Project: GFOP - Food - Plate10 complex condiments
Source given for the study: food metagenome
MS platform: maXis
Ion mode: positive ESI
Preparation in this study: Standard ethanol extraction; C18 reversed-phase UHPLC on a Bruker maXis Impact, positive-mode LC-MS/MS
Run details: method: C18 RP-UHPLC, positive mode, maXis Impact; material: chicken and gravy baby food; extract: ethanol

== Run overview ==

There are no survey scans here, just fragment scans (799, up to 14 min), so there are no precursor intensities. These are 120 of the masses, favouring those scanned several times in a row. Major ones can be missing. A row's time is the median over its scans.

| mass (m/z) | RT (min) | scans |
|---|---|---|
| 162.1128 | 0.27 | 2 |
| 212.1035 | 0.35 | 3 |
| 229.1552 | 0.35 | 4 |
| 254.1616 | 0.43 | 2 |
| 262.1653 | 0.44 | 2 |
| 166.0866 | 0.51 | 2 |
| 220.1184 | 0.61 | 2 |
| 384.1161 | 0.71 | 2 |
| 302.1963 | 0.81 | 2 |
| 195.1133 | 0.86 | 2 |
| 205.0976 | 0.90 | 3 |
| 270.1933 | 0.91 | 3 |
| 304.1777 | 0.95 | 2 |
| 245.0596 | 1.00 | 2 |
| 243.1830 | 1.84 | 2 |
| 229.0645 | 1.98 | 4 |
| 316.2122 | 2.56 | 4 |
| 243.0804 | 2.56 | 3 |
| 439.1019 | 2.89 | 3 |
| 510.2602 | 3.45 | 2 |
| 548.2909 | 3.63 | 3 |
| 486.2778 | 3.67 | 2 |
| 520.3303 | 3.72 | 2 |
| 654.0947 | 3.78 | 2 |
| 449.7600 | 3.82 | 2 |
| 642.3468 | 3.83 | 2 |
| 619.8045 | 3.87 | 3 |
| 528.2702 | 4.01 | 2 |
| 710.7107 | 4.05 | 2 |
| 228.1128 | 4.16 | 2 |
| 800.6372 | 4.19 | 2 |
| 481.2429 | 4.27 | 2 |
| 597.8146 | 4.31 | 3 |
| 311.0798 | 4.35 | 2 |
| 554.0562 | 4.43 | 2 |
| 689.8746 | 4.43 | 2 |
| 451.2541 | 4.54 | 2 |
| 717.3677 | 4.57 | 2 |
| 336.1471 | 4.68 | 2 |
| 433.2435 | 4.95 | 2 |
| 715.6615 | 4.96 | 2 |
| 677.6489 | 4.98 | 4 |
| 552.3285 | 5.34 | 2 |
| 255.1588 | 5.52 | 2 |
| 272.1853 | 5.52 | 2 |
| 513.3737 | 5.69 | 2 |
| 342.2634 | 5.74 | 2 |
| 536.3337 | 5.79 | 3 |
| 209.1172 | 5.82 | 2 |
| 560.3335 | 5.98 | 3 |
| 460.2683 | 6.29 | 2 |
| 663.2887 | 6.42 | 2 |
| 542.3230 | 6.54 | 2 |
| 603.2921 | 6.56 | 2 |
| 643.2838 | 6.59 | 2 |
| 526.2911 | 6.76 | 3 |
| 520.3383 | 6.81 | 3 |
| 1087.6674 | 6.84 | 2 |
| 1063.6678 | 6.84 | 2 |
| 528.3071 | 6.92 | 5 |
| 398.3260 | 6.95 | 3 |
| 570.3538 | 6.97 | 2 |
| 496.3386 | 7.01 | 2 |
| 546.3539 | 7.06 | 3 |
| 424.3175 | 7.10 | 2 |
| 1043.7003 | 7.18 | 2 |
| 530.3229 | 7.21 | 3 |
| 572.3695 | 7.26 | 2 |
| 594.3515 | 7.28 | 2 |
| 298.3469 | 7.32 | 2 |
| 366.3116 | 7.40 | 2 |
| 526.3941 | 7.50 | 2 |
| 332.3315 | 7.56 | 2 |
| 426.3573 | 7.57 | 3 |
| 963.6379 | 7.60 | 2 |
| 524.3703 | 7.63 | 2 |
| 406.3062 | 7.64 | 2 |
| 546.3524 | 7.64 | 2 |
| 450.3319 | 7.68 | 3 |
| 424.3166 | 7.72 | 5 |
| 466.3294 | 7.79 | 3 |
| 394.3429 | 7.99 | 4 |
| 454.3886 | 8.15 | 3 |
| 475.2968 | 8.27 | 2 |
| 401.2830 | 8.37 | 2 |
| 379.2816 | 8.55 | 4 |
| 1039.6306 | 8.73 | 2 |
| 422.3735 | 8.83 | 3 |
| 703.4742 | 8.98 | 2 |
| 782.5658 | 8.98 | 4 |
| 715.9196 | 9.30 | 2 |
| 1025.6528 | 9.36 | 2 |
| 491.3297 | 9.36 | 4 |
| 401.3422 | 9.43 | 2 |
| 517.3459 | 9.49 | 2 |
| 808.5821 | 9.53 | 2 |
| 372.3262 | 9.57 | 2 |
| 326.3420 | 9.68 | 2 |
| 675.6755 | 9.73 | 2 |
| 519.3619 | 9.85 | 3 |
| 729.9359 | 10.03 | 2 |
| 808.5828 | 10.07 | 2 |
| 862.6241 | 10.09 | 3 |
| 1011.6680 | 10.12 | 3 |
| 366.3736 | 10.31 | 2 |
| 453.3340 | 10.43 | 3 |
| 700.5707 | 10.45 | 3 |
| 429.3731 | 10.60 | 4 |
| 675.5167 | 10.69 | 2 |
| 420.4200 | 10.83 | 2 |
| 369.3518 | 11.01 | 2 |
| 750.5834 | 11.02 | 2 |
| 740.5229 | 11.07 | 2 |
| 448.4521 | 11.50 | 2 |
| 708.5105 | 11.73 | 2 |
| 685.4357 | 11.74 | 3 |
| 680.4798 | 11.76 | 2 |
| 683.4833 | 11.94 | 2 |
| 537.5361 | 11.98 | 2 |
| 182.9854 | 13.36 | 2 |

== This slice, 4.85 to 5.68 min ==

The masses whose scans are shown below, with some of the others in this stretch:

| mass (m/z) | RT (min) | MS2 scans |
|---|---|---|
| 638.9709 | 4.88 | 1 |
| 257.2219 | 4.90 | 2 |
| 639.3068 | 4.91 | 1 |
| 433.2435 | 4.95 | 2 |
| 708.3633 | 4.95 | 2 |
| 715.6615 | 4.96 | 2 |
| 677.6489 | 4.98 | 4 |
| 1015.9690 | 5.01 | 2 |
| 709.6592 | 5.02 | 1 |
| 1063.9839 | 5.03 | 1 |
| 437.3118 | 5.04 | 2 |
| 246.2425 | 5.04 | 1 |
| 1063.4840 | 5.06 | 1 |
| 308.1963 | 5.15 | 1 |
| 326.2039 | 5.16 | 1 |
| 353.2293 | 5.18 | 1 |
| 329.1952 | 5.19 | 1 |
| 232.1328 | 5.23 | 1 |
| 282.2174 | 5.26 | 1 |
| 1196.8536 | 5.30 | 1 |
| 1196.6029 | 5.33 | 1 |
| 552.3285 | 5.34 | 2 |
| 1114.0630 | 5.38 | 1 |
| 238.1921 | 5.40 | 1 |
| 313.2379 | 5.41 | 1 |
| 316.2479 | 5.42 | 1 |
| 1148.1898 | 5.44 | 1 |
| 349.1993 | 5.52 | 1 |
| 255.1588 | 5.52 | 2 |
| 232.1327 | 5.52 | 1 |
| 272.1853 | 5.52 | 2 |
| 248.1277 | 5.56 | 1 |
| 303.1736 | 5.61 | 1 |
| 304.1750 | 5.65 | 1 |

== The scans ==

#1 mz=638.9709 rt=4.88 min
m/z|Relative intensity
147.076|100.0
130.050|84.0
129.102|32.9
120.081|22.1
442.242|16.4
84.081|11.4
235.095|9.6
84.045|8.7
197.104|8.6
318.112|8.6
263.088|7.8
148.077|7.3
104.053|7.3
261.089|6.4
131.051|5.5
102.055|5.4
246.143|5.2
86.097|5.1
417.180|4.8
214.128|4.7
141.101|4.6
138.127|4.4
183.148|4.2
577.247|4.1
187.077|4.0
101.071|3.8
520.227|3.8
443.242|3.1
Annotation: Low-mass fragments fit 147.076 C5H11N2O3+, 130.050 C5H8NO3+, 120.081 C8H10N+, 84.081 C5H10N+, 84.045 C4H6NO+. Formula: undetermined. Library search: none.

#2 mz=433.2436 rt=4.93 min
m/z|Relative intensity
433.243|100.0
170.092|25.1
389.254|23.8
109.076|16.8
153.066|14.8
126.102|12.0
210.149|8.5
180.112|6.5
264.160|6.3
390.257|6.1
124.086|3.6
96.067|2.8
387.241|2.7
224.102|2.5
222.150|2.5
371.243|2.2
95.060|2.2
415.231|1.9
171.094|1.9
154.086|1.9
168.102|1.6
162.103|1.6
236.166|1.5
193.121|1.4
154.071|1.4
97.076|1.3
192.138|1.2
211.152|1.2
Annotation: Losses from the precursor: CO2 to 389.254, CH2O2 to 387.241. Tentative composition C22H33N4O5+.
Structure candidates for C22H32N4O5 [M+H]+, most likely first: 0.10 CCCC(=NCCC(=O)NC(Cc1cncn1C)C(=O)O)C1=C(O)CC(C)(C)CC1=O (in silico); 0.90 other

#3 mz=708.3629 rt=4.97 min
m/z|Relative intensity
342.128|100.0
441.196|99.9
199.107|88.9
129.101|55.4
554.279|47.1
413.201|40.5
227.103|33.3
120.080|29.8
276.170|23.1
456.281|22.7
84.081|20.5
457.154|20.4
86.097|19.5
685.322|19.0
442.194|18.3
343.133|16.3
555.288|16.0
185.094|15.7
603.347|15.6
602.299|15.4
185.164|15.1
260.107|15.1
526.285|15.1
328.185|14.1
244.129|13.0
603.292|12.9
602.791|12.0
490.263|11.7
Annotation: Low-mass fragments fit 86.097 C5H12N+, 84.081 C5H10N+. Formula: undetermined. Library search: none.

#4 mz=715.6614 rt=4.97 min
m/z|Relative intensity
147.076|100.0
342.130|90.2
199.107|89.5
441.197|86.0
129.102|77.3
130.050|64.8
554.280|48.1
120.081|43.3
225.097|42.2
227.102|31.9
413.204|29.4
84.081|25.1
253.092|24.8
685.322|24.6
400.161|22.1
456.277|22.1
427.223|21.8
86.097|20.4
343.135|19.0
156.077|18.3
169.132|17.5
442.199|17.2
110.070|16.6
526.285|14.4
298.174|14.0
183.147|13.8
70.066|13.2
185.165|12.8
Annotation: Low-mass fragments fit 147.076 C5H11N2O3+, 130.050 C5H8NO3+, 120.081 C8H10N+, 86.097 C5H12N+, 84.081 C5H10N+. Formula: undetermined. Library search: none.

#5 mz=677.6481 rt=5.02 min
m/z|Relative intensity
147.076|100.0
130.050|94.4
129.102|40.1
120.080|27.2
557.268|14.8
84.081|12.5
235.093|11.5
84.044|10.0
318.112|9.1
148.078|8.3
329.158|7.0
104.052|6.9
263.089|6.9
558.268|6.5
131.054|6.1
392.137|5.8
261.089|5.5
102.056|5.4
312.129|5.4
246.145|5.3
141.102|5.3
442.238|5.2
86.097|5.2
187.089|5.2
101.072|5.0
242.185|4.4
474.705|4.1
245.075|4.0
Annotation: Low-mass fragments fit 147.076 C5H11N2O3+, 102.056 C4H8NO2+, 101.072 C4H9N2O+, 86.097 C5H12N+, 84.081 C5H10N+. Formula: undetermined. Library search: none.

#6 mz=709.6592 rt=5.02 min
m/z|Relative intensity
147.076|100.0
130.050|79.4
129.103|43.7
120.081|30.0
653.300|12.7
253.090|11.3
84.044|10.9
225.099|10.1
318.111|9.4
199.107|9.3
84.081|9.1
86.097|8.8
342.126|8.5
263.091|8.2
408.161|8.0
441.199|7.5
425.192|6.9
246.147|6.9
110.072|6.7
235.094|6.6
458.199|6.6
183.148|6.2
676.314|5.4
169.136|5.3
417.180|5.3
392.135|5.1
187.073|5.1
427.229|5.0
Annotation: Low-mass fragments fit 147.076 C5H11N2O3+, 130.050 C5H8NO3+, 120.081 C8H10N+, 86.097 C5H12N+, 84.081 C5H10N+. Formula: undetermined. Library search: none.

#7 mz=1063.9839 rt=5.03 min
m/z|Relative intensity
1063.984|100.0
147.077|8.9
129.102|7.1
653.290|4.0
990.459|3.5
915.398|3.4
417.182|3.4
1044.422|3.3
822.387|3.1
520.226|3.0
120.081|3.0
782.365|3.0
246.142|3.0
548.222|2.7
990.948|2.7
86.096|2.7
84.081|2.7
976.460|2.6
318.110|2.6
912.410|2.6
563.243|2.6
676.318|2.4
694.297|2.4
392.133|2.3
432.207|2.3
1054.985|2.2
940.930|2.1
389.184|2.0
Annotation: Low-mass fragments fit 120.081 C8H10N+, 86.096 C5H12N+, 84.081 C5H10N+. Formula: undetermined. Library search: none.

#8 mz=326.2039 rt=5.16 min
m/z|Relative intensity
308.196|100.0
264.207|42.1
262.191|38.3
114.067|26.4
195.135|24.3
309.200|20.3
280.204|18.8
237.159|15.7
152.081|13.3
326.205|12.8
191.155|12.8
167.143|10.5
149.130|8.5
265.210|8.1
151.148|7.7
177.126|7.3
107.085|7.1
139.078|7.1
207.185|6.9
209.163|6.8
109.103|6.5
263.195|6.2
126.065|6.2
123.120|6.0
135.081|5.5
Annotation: Tentative formulas, best first: C14H29N3NaO4+, score 0.29. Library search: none.

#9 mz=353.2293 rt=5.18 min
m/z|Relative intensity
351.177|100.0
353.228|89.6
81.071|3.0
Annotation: Tentative composition C18H34NaO5+. A better scan would help confirm this.

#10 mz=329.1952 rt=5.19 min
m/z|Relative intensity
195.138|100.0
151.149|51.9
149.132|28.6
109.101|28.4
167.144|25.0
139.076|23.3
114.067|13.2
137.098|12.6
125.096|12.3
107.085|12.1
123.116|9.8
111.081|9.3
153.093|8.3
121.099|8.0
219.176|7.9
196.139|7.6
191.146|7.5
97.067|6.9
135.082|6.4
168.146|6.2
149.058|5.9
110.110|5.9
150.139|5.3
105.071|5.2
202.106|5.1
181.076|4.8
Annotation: Losses from the precursor: C6H10O5 to 167.144, C6H12O6 to 149.132. Ion C17H29O6+, likely [M+H]+ of C17H28O6; structure open.

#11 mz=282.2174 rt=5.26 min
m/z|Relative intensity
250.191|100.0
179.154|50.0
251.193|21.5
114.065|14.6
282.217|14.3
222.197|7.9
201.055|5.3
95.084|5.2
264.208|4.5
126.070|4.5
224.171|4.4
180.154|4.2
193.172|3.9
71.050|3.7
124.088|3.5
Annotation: Losses from the precursor: CH4O to 250.191. Ion C15H28N3O2+, likely [M+H]+ of C15H27N3O2; structure open.

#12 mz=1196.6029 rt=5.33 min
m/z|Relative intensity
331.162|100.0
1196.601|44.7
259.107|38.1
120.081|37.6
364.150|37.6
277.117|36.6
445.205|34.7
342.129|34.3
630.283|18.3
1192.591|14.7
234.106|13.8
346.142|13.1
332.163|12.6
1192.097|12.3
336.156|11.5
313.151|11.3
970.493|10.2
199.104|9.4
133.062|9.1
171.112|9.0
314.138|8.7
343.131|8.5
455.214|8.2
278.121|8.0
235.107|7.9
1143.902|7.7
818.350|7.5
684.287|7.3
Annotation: Low-mass fragments fit 120.081 C8H10N+. Formula: undetermined. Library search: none.

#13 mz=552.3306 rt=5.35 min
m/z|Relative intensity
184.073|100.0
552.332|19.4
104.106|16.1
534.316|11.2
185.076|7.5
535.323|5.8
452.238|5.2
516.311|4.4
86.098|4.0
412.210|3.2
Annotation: A weak lead: LPC 18:2;O2, C26H50NO9P, [M+H]+.

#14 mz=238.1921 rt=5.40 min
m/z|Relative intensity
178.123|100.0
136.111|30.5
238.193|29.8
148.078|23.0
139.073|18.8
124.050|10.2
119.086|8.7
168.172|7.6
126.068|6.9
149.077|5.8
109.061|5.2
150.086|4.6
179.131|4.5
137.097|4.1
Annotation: Low-mass fragments fit 119.086 C9H11+. Tentative formulas, best first: C13H24N3O+, score 0.16. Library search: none.

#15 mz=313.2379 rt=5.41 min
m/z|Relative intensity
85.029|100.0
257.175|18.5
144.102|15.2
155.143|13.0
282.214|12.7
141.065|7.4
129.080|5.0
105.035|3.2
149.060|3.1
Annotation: Losses from the precursor: C4H8 to 257.175. Tentative composition C18H33O4+.

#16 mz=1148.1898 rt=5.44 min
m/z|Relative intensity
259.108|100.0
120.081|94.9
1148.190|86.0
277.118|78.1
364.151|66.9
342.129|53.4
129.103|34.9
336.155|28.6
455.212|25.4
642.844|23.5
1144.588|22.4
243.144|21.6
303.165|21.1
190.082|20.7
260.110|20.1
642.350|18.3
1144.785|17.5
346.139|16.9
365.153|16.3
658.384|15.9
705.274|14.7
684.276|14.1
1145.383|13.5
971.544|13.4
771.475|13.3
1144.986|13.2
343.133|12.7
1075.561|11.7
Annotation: Low-mass fragments fit 120.081 C8H10N+. Formula: undetermined. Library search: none.

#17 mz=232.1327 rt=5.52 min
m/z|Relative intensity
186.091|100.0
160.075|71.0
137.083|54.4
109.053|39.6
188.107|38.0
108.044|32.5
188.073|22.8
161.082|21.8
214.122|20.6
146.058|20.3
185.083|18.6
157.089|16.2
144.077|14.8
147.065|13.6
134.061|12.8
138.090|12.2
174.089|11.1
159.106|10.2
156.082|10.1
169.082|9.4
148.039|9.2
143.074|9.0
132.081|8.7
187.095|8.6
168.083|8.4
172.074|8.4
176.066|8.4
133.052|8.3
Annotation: Assigned product ions: 186.091 C12H12NO+, 160.075 C10H10NO+. Ion C14H18NO2+, likely [M+H]+ of C14H17NO2; structure open.
Structure candidates for C14H17NO2 [M+H]+, most likely first: 0.30 3-(4-ethoxyanilino)cyclohex-2-en-1-one, CCOc1ccc(NC2=CC(=O)CCC2)cc1; 0.06 2-[(4-ethoxyanilino)methylidene]cyclopentan-1-one, CCOc1ccc(NC=C2CCCC2=O)cc1; 0.64 other

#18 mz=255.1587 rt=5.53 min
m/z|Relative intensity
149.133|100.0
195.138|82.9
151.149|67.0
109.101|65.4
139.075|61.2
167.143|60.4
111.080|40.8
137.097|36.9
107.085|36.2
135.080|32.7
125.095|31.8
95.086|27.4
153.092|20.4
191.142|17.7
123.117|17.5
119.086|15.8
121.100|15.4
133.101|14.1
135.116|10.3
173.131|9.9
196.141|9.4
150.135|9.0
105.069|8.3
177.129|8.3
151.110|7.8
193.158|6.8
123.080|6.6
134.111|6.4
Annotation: Composition C14H23O4+; not identified further.

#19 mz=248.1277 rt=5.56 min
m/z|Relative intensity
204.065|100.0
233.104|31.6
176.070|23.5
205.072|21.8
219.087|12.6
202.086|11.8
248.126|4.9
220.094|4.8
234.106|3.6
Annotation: Ion C14H18NO3+, likely [M+H]+ of C14H17NO3; structure open.

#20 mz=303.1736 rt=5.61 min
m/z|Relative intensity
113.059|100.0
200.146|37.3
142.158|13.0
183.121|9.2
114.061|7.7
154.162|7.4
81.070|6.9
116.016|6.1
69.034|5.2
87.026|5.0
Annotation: Low-mass fragments fit 81.070 C6H9+. Tentative formulas, best first: C14H27N2O3S+, score 0.69. The first would be C14H26N2O3S as [M+H]+. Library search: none.

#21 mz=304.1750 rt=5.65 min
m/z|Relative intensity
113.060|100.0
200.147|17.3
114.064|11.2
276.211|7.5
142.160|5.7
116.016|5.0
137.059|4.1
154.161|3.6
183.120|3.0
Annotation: Low-mass fragments fit 142.160 C9H20N+. Tentative formulas, best first: C14H26NO6+, score 0.37. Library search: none.

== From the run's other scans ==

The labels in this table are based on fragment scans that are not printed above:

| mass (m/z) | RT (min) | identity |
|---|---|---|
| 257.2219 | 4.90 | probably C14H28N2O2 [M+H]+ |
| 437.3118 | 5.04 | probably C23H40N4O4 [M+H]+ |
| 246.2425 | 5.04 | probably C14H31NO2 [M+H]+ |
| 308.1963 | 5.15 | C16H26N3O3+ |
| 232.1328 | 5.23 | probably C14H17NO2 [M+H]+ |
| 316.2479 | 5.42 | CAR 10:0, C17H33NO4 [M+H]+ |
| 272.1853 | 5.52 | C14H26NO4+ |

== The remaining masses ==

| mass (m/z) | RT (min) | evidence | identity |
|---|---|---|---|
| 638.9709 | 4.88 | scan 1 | no label |
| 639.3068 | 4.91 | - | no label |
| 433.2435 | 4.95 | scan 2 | tentatively C22H33N4O5+ |
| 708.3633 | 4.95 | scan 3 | no label |
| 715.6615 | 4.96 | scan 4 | no label |
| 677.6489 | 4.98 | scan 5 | no label |
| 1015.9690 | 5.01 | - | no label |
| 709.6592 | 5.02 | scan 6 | no label |
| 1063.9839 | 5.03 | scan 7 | no label |
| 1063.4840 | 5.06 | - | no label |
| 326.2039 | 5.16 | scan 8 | no label |
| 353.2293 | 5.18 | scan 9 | tentatively C18H34NaO5+ |
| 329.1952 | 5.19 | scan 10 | probably C17H28O6 [M+H]+ |
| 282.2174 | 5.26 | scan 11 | probably C15H27N3O2 [M+H]+ |
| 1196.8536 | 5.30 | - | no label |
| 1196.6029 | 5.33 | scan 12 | no label |
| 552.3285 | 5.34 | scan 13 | tentatively LPC 18:2;O2, C26H50NO9P [M+H]+ |
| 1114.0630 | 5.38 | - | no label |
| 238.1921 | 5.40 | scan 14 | no label |
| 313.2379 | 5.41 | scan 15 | tentatively C18H33O4+ |
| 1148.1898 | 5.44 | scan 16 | no label |
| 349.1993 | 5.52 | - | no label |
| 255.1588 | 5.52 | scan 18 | C14H23O4+ |
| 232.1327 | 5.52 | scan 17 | probably C14H17NO2 [M+H]+ |
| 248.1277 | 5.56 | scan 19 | probably C14H17NO3 [M+H]+ |
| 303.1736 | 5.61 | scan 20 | no label |
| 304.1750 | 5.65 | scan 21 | no label |